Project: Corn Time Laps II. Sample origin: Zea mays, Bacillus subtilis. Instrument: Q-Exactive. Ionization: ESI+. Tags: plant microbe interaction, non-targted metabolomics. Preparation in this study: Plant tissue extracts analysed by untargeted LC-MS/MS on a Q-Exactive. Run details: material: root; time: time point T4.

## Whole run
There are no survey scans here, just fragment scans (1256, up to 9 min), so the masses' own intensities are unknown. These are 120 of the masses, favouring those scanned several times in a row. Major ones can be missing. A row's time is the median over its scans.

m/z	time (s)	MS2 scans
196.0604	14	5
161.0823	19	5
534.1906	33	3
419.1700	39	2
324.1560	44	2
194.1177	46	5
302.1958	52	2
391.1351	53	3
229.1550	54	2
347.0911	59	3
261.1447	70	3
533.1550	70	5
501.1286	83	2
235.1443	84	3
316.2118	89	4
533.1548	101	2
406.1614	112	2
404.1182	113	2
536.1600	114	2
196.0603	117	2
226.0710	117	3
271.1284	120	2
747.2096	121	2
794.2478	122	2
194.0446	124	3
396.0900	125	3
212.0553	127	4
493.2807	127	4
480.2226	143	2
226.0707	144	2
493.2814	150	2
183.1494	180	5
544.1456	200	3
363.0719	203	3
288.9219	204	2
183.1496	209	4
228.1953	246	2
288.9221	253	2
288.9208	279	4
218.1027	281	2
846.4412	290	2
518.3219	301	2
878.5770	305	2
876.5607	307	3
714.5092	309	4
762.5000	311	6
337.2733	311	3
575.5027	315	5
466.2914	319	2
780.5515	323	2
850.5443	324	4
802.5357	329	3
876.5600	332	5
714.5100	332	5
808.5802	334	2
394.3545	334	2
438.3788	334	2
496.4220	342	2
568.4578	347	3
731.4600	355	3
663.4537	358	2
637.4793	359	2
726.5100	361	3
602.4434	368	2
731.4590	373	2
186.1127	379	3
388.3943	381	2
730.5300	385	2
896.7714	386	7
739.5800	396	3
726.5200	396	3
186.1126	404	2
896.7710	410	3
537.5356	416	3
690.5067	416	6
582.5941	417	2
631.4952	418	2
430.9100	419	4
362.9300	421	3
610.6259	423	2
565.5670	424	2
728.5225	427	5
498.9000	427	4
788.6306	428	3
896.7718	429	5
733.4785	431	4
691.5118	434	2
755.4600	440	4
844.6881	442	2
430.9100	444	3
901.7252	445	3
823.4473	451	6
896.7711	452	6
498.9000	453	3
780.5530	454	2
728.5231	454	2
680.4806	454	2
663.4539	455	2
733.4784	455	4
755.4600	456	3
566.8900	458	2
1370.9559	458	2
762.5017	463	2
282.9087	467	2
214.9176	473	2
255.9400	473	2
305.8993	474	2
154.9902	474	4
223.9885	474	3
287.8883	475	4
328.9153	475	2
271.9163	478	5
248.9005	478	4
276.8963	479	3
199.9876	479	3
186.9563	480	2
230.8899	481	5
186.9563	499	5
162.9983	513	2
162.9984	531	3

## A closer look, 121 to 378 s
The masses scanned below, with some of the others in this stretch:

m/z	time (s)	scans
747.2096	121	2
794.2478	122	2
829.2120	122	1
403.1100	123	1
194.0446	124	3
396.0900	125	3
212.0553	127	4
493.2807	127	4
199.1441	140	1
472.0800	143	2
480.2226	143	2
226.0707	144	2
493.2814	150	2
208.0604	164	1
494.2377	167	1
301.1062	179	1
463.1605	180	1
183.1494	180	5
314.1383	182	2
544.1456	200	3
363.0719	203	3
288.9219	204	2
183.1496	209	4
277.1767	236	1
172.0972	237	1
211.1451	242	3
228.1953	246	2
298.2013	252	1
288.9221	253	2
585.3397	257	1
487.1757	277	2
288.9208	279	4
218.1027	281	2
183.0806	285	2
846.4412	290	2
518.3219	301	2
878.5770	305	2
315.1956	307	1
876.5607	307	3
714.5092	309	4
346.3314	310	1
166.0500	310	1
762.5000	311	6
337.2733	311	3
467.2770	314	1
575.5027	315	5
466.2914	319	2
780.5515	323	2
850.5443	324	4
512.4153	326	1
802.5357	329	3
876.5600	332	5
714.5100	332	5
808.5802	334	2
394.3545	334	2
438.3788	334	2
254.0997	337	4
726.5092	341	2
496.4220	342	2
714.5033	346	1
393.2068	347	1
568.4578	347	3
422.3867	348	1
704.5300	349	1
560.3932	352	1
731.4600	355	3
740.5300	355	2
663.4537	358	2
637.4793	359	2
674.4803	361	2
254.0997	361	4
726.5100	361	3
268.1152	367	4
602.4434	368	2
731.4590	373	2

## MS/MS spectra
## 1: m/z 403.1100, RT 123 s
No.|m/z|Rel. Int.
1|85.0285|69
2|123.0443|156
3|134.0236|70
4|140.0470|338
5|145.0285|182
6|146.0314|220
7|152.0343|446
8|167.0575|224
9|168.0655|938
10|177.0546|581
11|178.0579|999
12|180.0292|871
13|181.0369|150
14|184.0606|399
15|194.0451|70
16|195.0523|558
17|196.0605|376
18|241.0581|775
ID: Precursor loses C6H10O5 to 241.0581. Small ions: 123.0443 C7H7O2+, 85.0285 C4H5O2+. Formula candidates: C14H19N4O10+, score 0.30.

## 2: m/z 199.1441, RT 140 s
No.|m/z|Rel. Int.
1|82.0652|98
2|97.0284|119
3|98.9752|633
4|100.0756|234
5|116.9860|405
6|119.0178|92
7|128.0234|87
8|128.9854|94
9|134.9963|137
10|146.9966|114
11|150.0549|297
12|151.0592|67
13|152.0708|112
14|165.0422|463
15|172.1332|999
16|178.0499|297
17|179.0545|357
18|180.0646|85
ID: Tentative composition C10H19N2O2+. Much of the strong signal is not assigned to this ion.

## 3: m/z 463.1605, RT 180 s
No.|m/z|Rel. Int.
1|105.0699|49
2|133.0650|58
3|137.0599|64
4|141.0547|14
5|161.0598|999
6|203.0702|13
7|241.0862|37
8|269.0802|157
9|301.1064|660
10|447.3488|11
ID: Tentative composition C23H27O10+. (p = 0.87).
Fragment ions: 301.1064 = C17H17O5+; 269.0802 = C16H13O4+; 161.0598 = C10H9O2+; 137.0599 = C8H9O2+; 133.0650 = C9H9O+; 105.0699 = C8H9+

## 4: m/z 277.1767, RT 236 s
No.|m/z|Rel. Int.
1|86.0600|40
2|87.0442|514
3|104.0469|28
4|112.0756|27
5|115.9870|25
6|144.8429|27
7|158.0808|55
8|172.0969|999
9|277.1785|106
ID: Tentative composition C12H25N2O5+. (p = 0.90).
Fragment ions: 277.1785 = C12H25N2O5+ precursor; 172.0969 = C8H14NO3+; 158.0808 = C7H12NO3+; 87.0442 = C4H7O2+; 86.0600 = C4H8NO+

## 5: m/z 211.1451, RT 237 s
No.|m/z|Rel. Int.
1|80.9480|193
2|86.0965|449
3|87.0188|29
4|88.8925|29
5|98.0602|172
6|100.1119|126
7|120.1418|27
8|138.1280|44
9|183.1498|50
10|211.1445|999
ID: Ion C11H19N2O2+, likely [M+H]+ of C11H18N2O2; structure open. (p = 0.85).
Fragment ions: 211.1445 = C11H19N2O2+ precursor; 183.1498 = C10H19N2O+ (loss of CO); 138.1280 = C9H16N+ (loss of C2H3NO2); 100.1119 = C6H14N+; 98.0602 = C5H8NO+; 87.0188 = C2H3N2O2+; 86.0965 = C5H12N+

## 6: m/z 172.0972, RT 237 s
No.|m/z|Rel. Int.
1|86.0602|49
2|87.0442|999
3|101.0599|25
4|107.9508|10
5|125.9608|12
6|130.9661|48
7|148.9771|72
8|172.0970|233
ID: Composition C8H14NO3+; not identified further. A better scan would help confirm this. (p = 0.97).
Fragment ions: 172.0970 = C8H14NO3+ precursor; 87.0442 = C4H7O2+ (loss of C4H7NO); 86.0602 = C4H8NO+ (loss of C4H6O2)

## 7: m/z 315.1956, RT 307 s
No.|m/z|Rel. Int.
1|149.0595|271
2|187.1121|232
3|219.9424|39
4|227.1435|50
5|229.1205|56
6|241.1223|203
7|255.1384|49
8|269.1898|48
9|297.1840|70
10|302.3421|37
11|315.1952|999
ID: Composition C20H27O3+; not identified further. (p = 0.99).
Fragment ions: 315.1952 = C20H27O3+ precursor; 297.1840 = C20H25O2+ (loss of H2O); 269.1898 = C19H25O+ (loss of CH2O2); 255.1384 = C17H19O2+ (loss of C3H8O); 241.1223 = C16H17O2+ (loss of C4H10O); 227.1435 = C16H19O+ (loss of C4H8O2); 187.1121 = C13H15O+; 149.0595 = C9H9O2+

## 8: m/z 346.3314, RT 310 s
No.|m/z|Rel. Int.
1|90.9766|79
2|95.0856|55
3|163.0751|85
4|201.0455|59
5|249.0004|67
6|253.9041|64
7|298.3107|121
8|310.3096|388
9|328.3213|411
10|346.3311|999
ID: Ion C20H44NO3+, likely [M+H]+ of C20H43NO3; structure open. (p = 0.93).
Fragment ions: 346.3311 = C20H44NO3+ precursor; 328.3213 = C20H42NO2+ (loss of H2O); 310.3096 = C20H40NO+ (loss of 2 H2O); 298.3107 = C19H40NO+ (loss of CH4O2); 95.0856 = C7H11+

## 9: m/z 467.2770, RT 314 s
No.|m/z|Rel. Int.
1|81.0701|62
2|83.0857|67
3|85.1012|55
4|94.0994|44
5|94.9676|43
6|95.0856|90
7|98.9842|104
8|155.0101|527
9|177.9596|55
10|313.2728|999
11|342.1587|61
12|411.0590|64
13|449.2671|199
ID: Tentative composition C22H44O8P+. (p = 0.81).
Fragment ions: 449.2671 = C22H42O7P+ (loss of H2O); 313.2728 = C19H37O3+; 155.0101 = C3H8O5P+; 98.9842 = H4O4P+; 95.0856 = C7H11+; 85.1012 = C6H13+; 83.0857 = C6H11+; 81.0701 = C6H9+

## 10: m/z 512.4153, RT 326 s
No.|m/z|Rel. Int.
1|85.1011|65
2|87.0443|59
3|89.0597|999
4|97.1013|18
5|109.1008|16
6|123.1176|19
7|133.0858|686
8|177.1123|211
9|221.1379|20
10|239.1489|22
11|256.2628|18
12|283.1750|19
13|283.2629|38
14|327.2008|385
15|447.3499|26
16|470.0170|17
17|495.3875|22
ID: Ion C26H58NO8+, likely [M+NH4]+ of C26H54O8; structure open. (p = 0.96). Likely class: Organooxygen compounds.
Fragment ions: 327.2008 = C14H31O8+; 177.1123 = C8H17O4+; 133.0858 = C6H13O3+; 89.0597 = C4H9O2+; 87.0443 = C4H7O2+; 85.1011 = C6H13+

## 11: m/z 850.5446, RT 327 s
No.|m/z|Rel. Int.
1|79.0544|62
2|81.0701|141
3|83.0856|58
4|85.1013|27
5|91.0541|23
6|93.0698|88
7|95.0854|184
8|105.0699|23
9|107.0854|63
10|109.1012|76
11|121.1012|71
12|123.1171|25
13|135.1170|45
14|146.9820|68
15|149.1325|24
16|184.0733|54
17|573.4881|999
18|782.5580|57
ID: Ion C43H81NO13P+, likely [M+NH4]+ of C43H77O13P; structure open. (p = 0.98). Likely class: Glycerophospholipids.
Fragment ions: 573.4881 = C37H65O4+; 184.0733 = C5H15NO4P+; 135.1170 = C10H15+; 121.1012 = C9H13+; 109.1012 = C8H13+; 107.0854 = C8H11+; 95.0854 = C7H11+; 93.0698 = C7H9+; 83.0856 = C6H11+; 81.0701 = C6H9+; 79.0544 = C6H7+

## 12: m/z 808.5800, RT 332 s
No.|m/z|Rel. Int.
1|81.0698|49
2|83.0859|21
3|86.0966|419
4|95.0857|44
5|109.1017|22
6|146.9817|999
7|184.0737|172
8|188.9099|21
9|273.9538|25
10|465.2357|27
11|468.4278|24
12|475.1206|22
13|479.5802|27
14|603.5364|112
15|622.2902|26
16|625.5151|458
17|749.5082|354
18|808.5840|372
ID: Ion C44H84NNaO8P+, likely [M+Na]+ of C44H84NO8P; structure open. (p = 0.72). Likely class: Glycerophospholipids.
Fragment ions: 808.5840 = C44H84NNaO8P+ precursor; 749.5082 = C41H75NaO8P+ (loss of C3H9N); 603.5364 = C39H71O4+; 146.9817 = C2H5NaO4P+; 95.0857 = C7H11+; 86.0966 = C5H12N+; 81.0698 = C6H9+

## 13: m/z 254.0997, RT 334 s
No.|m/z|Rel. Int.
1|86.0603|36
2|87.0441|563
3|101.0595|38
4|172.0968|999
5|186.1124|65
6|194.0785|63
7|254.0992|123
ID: Tentatively 2-[acetyl(2-acetyloxyethyl)amino]ethyl acetate, CC(=O)OCCN(CCOC(C)=O)C(C)=O (C10H17NO5, [M+Na]+). (p = 0.65). Likely class: Carboxylic acids and derivatives.
Possible structures for C10H17NO5 [M+Na]+ (probability): 2-[acetyl(2-acetyloxyethyl)amino]ethyl acetate, CC(=O)OCCN(CCOC(C)=O)C(C)=O, p=65%; not listed, p=35%
Fragment ions: 254.0992 = C10H17NNaO5+ precursor; 194.0785 = C8H13NNaO3+ (loss of C2H4O2); 186.1124 = C9H16NO3+ (loss of CHNaO2); 172.0968 = C8H14NO3+ (loss of C2H3NaO2); 87.0441 = C4H7O2+

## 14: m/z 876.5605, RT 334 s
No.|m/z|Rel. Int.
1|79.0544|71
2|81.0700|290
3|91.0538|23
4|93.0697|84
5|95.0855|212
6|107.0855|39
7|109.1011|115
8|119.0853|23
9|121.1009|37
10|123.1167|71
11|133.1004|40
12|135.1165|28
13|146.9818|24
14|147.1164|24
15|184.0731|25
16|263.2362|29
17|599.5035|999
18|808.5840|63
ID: A weak lead: PI 36:4, C45H79O13P, [M+NH4]+. (p = 0.57).
Fragment ions: 599.5035 = C39H67O4+; 123.1167 = C9H15+; 109.1011 = C8H13+; 95.0855 = C7H11+; 93.0697 = C7H9+; 81.0700 = C6H9+; 79.0544 = C6H7+

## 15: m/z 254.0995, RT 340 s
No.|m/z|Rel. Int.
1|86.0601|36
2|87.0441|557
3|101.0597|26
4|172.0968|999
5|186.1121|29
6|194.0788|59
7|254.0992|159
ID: Tentatively 2-[acetyl(2-acetyloxyethyl)amino]ethyl acetate, CC(=O)OCCN(CCOC(C)=O)C(C)=O (C10H17NO5, [M+Na]+). (p = 0.65). Likely class: Carboxylic acids and derivatives.
Possible structures for C10H17NO5 [M+Na]+ (probability): 2-[acetyl(2-acetyloxyethyl)amino]ethyl acetate, CC(=O)OCCN(CCOC(C)=O)C(C)=O, p=65%; not listed, p=35%
Fragment ions: 254.0992 = C10H17NNaO5+ precursor; 194.0788 = C8H13NNaO3+ (loss of C2H4O2); 172.0968 = C8H14NO3+ (loss of C2H3NaO2); 87.0441 = C4H7O2+

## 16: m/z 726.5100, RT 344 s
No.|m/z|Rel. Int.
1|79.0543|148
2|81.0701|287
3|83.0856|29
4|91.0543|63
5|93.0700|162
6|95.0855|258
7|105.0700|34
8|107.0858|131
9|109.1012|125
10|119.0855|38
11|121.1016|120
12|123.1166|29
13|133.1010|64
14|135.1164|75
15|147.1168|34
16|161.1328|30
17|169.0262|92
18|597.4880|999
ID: Tentatively CCC=CCC=CCC=CCCCCCCCC(=O)OC(COC(=O)CCCCCCCC=CCC=CCCCCC)COP(=O)(O)OC or a related isomer (C40H69O8P, [M+NH4]+). (p = 0.66). Likely class: Glycerophospholipids.
Fragment ions: 169.0262 = C4H10O5P+; 135.1164 = C10H15+; 133.1010 = C10H13+; 121.1016 = C9H13+; 109.1012 = C8H13+; 107.0858 = C8H11+; 95.0855 = C7H11+; 93.0700 = C7H9+; 91.0543 = C7H7+; 81.0701 = C6H9+; 79.0543 = C6H7+

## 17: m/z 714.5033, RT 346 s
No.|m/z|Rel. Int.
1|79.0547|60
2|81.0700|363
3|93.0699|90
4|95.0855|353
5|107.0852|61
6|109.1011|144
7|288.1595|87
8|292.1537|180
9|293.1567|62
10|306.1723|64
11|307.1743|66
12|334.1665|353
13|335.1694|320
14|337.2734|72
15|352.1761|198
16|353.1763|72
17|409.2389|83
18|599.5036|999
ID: Tentative composition C39H73NO8P+. (p = 0.83). Likely class: Glycerophospholipids. A better scan would help confirm this.
Fragment ions: 353.1763 = C22H25O4+; 337.2734 = C21H37O3+; 334.1665 = C18H24NO5+; 292.1537 = C16H22NO4+; 288.1595 = C17H22NO3+; 109.1011 = C8H13+; 107.0852 = C8H11+; 95.0855 = C7H11+; 93.0699 = C7H9+; 81.0700 = C6H9+; 79.0547 = C6H7+

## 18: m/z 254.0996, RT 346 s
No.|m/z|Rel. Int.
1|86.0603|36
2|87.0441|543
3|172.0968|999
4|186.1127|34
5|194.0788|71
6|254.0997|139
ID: Tentatively 2-[acetyl(2-acetyloxyethyl)amino]ethyl acetate, CC(=O)OCCN(CCOC(C)=O)C(C)=O (C10H17NO5, [M+Na]+). (p = 0.65). Likely class: Carboxylic acids and derivatives.
Possible structures for C10H17NO5 [M+Na]+ (probability): 2-[acetyl(2-acetyloxyethyl)amino]ethyl acetate, CC(=O)OCCN(CCOC(C)=O)C(C)=O, p=65%; not listed, p=35%
Fragment ions: 254.0997 = C10H17NNaO5+ precursor; 194.0788 = C8H13NNaO3+ (loss of C2H4O2); 172.0968 = C8H14NO3+ (loss of C2H3NaO2); 87.0441 = C4H7O2+

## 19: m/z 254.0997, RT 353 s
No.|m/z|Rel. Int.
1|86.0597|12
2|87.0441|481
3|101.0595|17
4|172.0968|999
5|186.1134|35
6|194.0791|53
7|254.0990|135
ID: Tentatively 2-[acetyl(2-acetyloxyethyl)amino]ethyl acetate, CC(=O)OCCN(CCOC(C)=O)C(C)=O (C10H17NO5, [M+Na]+). (p = 0.65).
Possible structures for C10H17NO5 [M+Na]+ (probability): 2-[acetyl(2-acetyloxyethyl)amino]ethyl acetate, CC(=O)OCCN(CCOC(C)=O)C(C)=O, p=65%; not listed, p=35%
Fragment ions: 254.0990 = C10H17NNaO5+ precursor; 194.0791 = C8H13NNaO3+ (loss of C2H4O2); 172.0968 = C8H14NO3+ (loss of C2H3NaO2); 87.0441 = C4H7O2+

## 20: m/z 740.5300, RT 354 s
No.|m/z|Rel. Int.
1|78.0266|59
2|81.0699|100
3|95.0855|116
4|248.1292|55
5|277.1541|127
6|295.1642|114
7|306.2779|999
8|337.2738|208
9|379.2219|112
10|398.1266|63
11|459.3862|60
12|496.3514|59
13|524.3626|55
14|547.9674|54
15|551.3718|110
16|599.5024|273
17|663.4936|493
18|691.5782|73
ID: Small ions: 95.0855 C7H11+, 81.0699 C6H9+.

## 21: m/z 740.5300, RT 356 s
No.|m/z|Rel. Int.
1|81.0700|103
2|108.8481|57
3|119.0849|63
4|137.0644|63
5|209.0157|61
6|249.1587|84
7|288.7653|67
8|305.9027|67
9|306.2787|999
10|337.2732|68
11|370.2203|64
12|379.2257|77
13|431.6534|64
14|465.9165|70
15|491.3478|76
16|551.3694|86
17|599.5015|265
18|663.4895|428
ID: Small ions: 119.0849 C9H11+, 81.0700 C6H9+. Formula candidates: C41H74NO10+, score 0.49.

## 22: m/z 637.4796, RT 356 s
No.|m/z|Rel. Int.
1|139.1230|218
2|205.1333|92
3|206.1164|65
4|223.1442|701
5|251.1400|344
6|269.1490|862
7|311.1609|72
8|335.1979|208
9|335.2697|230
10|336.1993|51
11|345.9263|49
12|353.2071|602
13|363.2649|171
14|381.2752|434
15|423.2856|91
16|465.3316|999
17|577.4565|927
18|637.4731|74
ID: Ion C36H65N2O7+, likely [M+H]+ of C36H64N2O7; structure open. This ion alone may not settle the call. (p = 0.72).
Fragment ions: 637.4731 = C36H65N2O7+ precursor; 577.4565 = C34H61N2O5+ (loss of C2H4O2); 465.3316 = C26H45N2O5+; 423.2856 = C23H39N2O5+; 381.2752 = C21H37N2O4+; 363.2649 = C21H35N2O3+; 353.2071 = C18H29N2O5+; 335.2697 = C20H35N2O2+; 335.1979 = C18H27N2O4+; 311.1609 = C15H23N2O5+; 269.1490 = C13H21N2O4+; 251.1400 = C13H19N2O3+; 223.1442 = C12H19N2O2+; 206.1164 = C12H16NO2+; 205.1333 = C12H17N2O+; 139.1230 = C8H15N2+

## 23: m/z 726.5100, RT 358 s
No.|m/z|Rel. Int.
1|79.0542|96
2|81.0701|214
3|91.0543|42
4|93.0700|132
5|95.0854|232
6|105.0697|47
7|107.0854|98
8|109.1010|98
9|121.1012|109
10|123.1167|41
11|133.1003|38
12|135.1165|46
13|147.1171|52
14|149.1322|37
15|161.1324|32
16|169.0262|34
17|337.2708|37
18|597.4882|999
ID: Tentatively CCC=CCC=CCC=CCCCCCCCC(=O)OC(COC(=O)CCCCCCCC=CCC=CCCCCC)COP(=O)(O)OC or a related isomer (C40H69O8P, [M+NH4]+). (p = 0.66). Likely class: Glycerophospholipids.
Fragment ions: 147.1171 = C11H15+; 135.1165 = C10H15+; 123.1167 = C9H15+; 121.1012 = C9H13+; 109.1010 = C8H13+; 107.0854 = C8H11+; 105.0697 = C8H9+; 95.0854 = C7H11+; 93.0700 = C7H9+; 91.0543 = C7H7+; 81.0701 = C6H9+; 79.0542 = C6H7+

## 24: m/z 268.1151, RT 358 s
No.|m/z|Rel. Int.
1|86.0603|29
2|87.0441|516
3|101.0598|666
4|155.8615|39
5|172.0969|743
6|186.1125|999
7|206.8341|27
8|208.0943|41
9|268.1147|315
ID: Ion C11H19NNaO5+, likely [M+Na]+ of C11H19NO5; structure open. (p = 0.80). Likely class: Carboxylic acids and derivatives. This ion alone may not settle the call.
Fragment ions: 268.1147 = C11H19NNaO5+ precursor; 208.0943 = C9H15NNaO3+ (loss of C2H4O2); 186.1125 = C9H16NO3+ (loss of C2H3NaO2); 172.0969 = C8H14NO3+ (loss of C3H5NaO2); 101.0598 = C5H9O2+; 87.0441 = C4H7O2+

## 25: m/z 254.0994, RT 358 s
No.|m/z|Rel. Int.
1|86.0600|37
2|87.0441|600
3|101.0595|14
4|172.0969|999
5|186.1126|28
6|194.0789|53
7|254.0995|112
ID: Tentatively 2-[acetyl(2-acetyloxyethyl)amino]ethyl acetate, CC(=O)OCCN(CCOC(C)=O)C(C)=O (C10H17NO5, [M+Na]+). (p = 0.65). Likely class: Carboxylic acids and derivatives.
Possible structures for C10H17NO5 [M+Na]+ (probability): 2-[acetyl(2-acetyloxyethyl)amino]ethyl acetate, CC(=O)OCCN(CCOC(C)=O)C(C)=O, p=65%; not listed, p=35%
Fragment ions: 254.0995 = C10H17NNaO5+ precursor; 194.0789 = C8H13NNaO3+ (loss of C2H4O2); 172.0969 = C8H14NO3+ (loss of C2H3NaO2); 87.0441 = C4H7O2+

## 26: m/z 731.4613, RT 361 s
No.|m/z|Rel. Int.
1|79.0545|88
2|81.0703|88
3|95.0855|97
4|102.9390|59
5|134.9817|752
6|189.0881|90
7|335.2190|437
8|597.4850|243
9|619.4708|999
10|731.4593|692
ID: Small ions: 95.0855 C7H11+, 81.0703 C6H9+, 79.0545 C6H7+. Formula candidates: C40H69NaO8P+, score 0.19.

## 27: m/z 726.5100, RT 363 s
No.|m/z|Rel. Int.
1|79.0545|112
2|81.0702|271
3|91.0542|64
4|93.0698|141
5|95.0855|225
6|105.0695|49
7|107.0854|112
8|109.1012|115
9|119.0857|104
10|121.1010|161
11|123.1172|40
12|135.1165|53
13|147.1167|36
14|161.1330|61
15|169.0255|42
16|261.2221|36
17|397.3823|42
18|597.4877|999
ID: Tentatively CCC=CCC=CCC=CCCCCCCCC(=O)OC(COC(=O)CCCCCCCC=CCC=CCCCCC)COP(=O)(O)OC or a related isomer (C40H69O8P, [M+NH4]+). (p = 0.66). Likely class: Glycerophospholipids.
Fragment ions: 397.3823 = C29H49+; 169.0255 = C4H10O5P+; 161.1330 = C12H17+; 135.1165 = C10H15+; 121.1010 = C9H13+; 119.0857 = C9H11+; 109.1012 = C8H13+; 107.0854 = C8H11+; 105.0695 = C8H9+; 95.0855 = C7H11+; 93.0698 = C7H9+; 91.0542 = C7H7+; 81.0702 = C6H9+; 79.0545 = C6H7+

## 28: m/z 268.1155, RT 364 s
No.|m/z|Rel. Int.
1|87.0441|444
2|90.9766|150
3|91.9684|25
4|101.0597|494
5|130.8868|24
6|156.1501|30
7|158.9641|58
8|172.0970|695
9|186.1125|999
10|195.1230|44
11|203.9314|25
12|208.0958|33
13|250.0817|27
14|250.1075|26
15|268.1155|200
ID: Ion C11H19NNaO5+, likely [M+Na]+ of C11H19NO5; structure open. (p = 0.83). Likely class: Carboxylic acids and derivatives. This ion alone may not settle the call.
Fragment ions: 268.1155 = C11H19NNaO5+ precursor; 186.1125 = C9H16NO3+ (loss of C2H3NaO2); 172.0970 = C8H14NO3+ (loss of C3H5NaO2); 101.0597 = C5H9O2+; 87.0441 = C4H7O2+

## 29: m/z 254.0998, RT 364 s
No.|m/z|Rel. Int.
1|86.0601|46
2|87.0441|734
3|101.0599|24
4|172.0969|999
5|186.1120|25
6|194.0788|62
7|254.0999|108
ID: Tentatively 2-[acetyl(2-acetyloxyethyl)amino]ethyl acetate, CC(=O)OCCN(CCOC(C)=O)C(C)=O (C10H17NO5, [M+Na]+). (p = 0.65).
Possible structures for C10H17NO5 [M+Na]+ (probability): 2-[acetyl(2-acetyloxyethyl)amino]ethyl acetate, CC(=O)OCCN(CCOC(C)=O)C(C)=O, p=65%; not listed, p=35%
Fragment ions: 254.0999 = C10H17NNaO5+ precursor; 194.0788 = C8H13NNaO3+ (loss of C2H4O2); 172.0969 = C8H14NO3+ (loss of C2H3NaO2); 87.0441 = C4H7O2+; 86.0601 = C4H8NO+

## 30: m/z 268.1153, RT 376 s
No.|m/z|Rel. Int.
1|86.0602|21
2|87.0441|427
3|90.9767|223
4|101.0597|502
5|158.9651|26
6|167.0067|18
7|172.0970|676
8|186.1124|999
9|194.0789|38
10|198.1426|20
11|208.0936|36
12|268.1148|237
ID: Tentative composition C11H19NNaO5+. This ion alone may not settle the call. (p = 0.61).
Fragment ions: 268.1148 = C11H19NNaO5+ precursor; 186.1124 = C9H16NO3+ (loss of C2H3NaO2); 172.0970 = C8H14NO3+ (loss of C3H5NaO2); 101.0597 = C5H9O2+; 87.0441 = C4H7O2+

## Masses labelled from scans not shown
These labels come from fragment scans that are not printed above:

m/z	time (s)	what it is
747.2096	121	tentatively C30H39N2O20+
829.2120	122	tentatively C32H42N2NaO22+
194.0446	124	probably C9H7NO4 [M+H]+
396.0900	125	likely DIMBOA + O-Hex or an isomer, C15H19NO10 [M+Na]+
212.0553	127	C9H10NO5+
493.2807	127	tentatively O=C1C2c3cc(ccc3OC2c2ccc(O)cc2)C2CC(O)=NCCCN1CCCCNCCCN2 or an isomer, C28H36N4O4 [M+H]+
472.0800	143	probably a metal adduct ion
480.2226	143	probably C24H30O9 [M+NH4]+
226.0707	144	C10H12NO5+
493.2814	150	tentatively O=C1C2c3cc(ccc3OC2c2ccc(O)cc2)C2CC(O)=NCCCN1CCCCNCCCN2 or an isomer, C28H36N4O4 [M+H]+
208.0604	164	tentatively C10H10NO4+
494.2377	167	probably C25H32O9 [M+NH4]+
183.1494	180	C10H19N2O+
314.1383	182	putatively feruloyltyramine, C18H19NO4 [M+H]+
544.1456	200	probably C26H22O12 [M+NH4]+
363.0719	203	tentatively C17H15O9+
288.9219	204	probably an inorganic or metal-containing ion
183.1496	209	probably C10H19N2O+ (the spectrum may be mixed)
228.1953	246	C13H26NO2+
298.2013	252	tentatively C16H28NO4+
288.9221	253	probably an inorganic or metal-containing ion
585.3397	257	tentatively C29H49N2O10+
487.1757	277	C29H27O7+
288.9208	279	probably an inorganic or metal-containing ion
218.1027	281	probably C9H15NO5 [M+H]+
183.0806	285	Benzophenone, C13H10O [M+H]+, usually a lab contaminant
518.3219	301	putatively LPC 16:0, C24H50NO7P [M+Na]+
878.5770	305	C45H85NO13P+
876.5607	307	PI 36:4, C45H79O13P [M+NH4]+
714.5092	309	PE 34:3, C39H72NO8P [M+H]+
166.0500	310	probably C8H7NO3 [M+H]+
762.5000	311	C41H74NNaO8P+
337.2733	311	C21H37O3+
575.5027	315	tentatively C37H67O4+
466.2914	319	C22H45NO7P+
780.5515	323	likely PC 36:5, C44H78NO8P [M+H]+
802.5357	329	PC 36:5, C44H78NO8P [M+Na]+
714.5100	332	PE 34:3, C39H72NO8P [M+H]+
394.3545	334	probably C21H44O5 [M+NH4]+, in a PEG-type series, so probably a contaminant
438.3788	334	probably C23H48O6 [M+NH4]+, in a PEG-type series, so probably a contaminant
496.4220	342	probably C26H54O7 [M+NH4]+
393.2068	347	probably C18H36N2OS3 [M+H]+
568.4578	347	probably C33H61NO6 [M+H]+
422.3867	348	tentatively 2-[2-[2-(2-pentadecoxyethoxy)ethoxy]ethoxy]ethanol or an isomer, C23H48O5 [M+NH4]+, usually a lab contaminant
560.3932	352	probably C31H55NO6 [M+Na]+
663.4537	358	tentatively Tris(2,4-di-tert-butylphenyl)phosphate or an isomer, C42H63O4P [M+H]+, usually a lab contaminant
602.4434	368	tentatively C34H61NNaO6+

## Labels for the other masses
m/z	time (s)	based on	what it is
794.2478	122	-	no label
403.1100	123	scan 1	no label
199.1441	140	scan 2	tentatively C10H19N2O2+ (the spectrum may be mixed)
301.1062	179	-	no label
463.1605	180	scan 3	tentatively C23H27O10+
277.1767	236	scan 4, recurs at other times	tentatively C12H25N2O5+ (perhaps background, or a peak's tail)
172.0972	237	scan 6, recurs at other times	probably C8H14NO3+ (perhaps background, or a peak's tail)
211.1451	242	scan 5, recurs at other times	probably C11H18N2O2 [M+H]+ (perhaps background, or a peak's tail)
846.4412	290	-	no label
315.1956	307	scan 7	C20H27O3+
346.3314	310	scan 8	probably C20H43NO3 [M+H]+
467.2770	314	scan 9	tentatively C22H44O8P+
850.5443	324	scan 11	probably C43H77O13P [M+NH4]+
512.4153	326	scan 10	probably C26H54O8 [M+NH4]+, in a PEG-type series, so probably a contaminant
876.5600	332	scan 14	tentatively PI 36:4, C45H79O13P [M+NH4]+
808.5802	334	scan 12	probably C44H84NO8P [M+Na]+
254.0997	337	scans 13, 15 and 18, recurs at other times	tentatively 2-[acetyl(2-acetyloxyethyl)amino]ethyl acetate, C10H17NO5 [M+Na]+, usually a lab contaminant (perhaps background, or a peak's tail)
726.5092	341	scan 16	tentatively CCC=CCC=CCC=CCCCCCCCC(=O)OC(COC(=O)CCCCCCCC=CCC=CCCCCC)COP(=O)(O)OC or an isomer, C40H69O8P [M+NH4]+
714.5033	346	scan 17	tentatively C39H73NO8P+
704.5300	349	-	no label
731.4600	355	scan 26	no label
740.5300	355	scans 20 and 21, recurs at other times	no label (perhaps background, or a peak's tail)
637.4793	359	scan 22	probably C36H64N2O7 [M+H]+
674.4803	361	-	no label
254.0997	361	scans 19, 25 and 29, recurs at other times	tentatively 2-[acetyl(2-acetyloxyethyl)amino]ethyl acetate, C10H17NO5 [M+Na]+, usually a lab contaminant (perhaps background, or a peak's tail)
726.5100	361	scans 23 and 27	tentatively CCC=CCC=CCC=CCCCCCCCC(=O)OC(COC(=O)CCCCCCCC=CCC=CCCCCC)COP(=O)(O)OC or an isomer, C40H69O8P [M+NH4]+
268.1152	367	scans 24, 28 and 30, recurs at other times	probably C11H19NO5 [M+Na]+ (perhaps background, or a peak's tail)
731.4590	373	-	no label